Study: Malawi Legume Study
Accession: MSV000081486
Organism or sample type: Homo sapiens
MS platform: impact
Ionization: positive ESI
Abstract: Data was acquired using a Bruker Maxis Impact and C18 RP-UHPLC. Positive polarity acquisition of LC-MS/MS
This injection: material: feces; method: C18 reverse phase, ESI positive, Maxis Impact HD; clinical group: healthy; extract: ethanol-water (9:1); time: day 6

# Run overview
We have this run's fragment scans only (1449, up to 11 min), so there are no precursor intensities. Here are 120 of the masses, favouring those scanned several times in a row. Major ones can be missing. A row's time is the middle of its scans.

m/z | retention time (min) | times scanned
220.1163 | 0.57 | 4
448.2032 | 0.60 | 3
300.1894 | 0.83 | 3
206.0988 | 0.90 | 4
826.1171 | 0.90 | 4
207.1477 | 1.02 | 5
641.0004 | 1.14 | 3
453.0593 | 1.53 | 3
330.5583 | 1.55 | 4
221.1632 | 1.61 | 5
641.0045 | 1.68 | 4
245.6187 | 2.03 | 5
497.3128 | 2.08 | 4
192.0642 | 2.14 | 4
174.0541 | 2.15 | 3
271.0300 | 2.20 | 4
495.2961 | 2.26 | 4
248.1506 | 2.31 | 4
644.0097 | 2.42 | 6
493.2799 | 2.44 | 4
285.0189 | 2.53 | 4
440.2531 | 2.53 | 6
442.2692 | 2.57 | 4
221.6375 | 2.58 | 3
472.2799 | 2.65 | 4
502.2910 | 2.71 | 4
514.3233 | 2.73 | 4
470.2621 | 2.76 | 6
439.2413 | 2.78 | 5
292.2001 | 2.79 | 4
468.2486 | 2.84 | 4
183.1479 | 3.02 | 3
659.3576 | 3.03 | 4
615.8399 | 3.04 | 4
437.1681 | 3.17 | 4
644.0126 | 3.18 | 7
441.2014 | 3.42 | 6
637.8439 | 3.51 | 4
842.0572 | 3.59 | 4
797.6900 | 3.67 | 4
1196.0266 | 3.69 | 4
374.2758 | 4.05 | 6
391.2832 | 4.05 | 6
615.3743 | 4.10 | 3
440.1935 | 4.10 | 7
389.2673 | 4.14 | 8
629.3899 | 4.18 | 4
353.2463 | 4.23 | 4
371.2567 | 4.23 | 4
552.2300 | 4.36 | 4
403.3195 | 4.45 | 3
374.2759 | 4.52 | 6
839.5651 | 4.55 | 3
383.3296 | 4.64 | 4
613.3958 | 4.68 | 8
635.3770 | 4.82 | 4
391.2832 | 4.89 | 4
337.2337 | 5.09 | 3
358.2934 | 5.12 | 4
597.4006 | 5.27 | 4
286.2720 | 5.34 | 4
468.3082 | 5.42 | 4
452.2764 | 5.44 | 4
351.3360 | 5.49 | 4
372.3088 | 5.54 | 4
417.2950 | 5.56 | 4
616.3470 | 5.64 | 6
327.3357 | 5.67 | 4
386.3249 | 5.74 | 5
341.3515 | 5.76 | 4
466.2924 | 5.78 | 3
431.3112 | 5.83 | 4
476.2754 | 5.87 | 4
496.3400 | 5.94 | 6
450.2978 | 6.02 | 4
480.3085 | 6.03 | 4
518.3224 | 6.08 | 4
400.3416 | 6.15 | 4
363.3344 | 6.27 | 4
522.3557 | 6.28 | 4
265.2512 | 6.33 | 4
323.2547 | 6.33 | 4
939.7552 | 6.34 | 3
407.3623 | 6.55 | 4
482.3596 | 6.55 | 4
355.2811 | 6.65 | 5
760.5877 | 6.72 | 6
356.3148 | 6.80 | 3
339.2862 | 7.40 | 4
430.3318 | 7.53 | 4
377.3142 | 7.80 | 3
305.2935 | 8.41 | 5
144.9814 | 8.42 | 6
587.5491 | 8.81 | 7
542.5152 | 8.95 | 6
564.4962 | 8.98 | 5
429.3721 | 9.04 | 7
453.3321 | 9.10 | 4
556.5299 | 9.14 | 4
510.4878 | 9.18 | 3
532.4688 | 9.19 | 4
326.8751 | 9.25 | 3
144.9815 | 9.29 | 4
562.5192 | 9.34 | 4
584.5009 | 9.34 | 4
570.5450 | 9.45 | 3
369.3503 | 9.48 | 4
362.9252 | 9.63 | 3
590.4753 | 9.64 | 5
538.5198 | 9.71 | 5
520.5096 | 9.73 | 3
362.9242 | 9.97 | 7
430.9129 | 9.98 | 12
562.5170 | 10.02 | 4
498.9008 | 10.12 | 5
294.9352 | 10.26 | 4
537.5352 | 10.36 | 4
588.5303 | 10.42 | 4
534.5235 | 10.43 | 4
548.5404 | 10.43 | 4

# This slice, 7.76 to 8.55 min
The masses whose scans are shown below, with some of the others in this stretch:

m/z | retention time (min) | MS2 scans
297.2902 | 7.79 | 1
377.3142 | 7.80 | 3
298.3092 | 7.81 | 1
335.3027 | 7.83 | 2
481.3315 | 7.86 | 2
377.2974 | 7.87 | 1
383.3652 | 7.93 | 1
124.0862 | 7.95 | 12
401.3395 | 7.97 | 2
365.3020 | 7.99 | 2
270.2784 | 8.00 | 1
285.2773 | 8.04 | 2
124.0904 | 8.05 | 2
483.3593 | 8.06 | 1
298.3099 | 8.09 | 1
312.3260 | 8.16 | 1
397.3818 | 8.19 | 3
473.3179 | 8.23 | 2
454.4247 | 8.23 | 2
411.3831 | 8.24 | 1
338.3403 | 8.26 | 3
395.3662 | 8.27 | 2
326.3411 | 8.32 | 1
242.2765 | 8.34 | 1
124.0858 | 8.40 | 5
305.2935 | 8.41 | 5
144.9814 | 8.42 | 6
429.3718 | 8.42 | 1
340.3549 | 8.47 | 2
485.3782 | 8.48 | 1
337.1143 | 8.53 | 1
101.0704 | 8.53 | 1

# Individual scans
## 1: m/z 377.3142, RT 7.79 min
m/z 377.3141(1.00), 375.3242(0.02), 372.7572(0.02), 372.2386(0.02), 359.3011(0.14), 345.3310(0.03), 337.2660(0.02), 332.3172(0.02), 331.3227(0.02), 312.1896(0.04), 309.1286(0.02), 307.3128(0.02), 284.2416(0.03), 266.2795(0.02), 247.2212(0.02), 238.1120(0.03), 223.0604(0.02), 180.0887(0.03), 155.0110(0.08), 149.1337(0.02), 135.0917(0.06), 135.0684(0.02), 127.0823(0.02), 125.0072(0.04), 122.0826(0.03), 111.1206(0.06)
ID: Precursor loses H2O to 359.3011. By mass alone: 149.1337 C11H17+.

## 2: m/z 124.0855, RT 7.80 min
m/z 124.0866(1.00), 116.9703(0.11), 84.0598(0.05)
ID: Ion formula C6H10N3+; adduct and structure open. A better scan would help confirm this.

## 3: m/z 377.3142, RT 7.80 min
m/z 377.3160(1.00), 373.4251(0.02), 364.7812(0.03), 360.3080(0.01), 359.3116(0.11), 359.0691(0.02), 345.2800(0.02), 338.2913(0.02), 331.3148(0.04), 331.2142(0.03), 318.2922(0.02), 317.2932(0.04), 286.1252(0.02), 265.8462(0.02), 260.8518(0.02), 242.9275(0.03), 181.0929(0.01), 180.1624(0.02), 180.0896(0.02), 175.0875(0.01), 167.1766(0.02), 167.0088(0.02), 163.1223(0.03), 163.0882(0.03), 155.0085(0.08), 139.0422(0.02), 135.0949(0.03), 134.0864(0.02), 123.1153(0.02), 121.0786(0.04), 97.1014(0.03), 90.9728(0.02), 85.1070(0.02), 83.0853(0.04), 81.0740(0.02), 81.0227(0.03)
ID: Precursor loses C2H4O2 to 317.2932. By mass alone: 97.1014 C7H13+, 83.0853 C6H11+.

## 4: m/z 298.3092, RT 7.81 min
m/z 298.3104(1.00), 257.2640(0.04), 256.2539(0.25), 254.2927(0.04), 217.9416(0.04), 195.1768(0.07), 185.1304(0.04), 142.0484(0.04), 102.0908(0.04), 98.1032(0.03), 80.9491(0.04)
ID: Ion formula C19H40NO+; adduct and structure open. A better scan would help confirm this.

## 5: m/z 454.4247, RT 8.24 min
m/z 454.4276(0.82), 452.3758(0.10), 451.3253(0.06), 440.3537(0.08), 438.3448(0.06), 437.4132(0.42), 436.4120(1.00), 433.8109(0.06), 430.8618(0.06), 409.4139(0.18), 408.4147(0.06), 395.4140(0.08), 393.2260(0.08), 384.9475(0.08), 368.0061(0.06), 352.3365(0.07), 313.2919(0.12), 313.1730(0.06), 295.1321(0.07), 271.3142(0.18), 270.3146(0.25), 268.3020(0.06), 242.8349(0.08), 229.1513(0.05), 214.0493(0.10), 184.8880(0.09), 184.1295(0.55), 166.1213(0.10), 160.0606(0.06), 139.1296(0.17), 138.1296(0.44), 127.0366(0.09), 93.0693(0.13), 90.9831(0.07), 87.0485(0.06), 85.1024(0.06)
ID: Ion formula C28H56NO3+; adduct and structure open. A better scan would help confirm this.

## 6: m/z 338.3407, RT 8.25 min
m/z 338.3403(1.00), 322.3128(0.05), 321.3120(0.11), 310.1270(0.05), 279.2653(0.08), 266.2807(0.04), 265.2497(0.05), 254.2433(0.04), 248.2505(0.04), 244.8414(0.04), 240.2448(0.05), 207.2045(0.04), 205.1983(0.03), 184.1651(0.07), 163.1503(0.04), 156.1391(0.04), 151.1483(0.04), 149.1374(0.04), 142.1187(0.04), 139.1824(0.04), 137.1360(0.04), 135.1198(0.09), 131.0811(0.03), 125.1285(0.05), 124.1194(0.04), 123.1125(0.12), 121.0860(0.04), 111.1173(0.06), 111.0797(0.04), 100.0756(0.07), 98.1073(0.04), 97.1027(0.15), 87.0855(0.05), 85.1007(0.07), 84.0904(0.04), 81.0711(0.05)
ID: Probably FA 22:1 amide, C22H43NO, as [M+H]+.

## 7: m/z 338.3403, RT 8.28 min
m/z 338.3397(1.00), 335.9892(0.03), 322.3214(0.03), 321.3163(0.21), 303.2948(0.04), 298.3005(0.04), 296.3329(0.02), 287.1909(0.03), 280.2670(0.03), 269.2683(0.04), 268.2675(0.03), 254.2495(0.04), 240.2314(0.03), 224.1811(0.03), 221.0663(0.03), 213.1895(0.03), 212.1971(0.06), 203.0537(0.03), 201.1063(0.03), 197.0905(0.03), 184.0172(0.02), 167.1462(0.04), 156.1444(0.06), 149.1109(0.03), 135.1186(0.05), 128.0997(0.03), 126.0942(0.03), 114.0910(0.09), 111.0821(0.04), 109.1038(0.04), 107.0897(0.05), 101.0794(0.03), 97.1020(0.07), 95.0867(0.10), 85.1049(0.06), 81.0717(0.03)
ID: Ion formula probably C22H44NO+.

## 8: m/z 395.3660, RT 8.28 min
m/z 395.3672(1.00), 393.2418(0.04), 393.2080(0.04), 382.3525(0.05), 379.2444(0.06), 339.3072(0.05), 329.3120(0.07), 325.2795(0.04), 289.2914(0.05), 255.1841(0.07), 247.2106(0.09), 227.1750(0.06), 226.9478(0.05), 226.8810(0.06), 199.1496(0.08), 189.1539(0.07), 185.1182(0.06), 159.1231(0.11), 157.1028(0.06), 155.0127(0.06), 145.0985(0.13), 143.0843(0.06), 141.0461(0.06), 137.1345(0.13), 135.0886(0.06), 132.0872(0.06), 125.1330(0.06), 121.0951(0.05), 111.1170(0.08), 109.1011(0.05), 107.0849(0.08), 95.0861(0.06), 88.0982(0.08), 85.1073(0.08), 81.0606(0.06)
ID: Ion formula probably C29H47+. A better scan would help confirm this.

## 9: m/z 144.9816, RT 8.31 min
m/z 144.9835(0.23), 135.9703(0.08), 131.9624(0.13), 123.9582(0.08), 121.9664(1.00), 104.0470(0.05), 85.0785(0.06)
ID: Ion formula C5H2N2NaS+; adduct and structure open. A better scan would help confirm this. Some main peaks are unassigned, so the spectrum may be mixed.

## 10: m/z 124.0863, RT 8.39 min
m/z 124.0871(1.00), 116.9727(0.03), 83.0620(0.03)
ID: Ion formula C6H10N3+; adduct and structure open. A better scan would help confirm this. Confidence 0.98.
Peak assignments: 83.0620: C4H7N2+ (loss of C2H3N); 124.0871: C6H10N3+ precursor

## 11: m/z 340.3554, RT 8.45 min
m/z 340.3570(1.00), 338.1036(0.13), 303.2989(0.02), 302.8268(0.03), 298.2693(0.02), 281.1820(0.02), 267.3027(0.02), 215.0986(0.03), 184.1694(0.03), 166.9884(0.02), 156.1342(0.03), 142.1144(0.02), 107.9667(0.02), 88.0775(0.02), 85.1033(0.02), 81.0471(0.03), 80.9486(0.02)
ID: Ion formula probably C22H46NO+. A better scan would help confirm this.

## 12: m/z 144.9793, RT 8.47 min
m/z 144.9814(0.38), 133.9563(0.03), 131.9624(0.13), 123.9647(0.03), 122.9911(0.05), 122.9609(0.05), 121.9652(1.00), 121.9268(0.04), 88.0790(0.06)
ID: Ion formula probably C2H7ClO3P+. A better scan would help confirm this. Some main peaks are unassigned, so the spectrum may be mixed.

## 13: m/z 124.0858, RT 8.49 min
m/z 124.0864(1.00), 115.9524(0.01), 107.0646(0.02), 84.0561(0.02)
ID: Ion formula C6H10N3+; adduct and structure open. A better scan would help confirm this.

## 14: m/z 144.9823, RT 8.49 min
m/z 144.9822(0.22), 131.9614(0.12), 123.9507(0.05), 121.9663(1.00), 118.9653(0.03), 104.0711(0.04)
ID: Ion formula probably C2H7ClO3P+. A better scan would help confirm this. Some main peaks are unassigned, so the spectrum may be mixed.

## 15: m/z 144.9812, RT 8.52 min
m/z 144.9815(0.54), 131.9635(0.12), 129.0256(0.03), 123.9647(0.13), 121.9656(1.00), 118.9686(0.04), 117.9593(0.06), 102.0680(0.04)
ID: Likely inorganic or metal-containing ion. Confidence 0.80.

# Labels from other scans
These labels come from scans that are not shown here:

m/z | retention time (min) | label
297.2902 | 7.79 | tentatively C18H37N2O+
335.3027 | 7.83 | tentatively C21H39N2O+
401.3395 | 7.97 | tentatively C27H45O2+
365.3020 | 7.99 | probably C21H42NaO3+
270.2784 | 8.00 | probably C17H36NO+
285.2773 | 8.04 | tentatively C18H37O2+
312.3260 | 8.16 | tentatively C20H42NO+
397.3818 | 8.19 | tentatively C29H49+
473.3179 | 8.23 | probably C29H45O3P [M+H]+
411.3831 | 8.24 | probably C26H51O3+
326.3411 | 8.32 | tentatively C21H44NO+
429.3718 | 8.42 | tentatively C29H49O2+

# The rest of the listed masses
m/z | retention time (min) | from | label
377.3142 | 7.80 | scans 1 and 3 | unlabelled
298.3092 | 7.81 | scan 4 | probably C19H40NO+
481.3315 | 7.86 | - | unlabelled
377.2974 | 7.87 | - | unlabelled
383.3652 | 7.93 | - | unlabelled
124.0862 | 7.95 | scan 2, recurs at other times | probably C6H10N3+ (perhaps background, or a peak's tail)
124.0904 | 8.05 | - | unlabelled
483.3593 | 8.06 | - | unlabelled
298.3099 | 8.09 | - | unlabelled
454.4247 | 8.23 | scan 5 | probably C28H56NO3+
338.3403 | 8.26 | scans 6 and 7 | likely FA 22:1 amide, C22H43NO [M+H]+, usually a lab contaminant
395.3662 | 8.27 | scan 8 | tentatively C29H47+
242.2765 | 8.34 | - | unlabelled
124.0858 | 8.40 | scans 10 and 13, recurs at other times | probably C6H10N3+ (perhaps background, or a peak's tail)
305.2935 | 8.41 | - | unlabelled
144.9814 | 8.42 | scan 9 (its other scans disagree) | probably C5H2N2NaS+ (the spectrum may be mixed)
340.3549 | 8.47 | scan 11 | tentatively C22H46NO+
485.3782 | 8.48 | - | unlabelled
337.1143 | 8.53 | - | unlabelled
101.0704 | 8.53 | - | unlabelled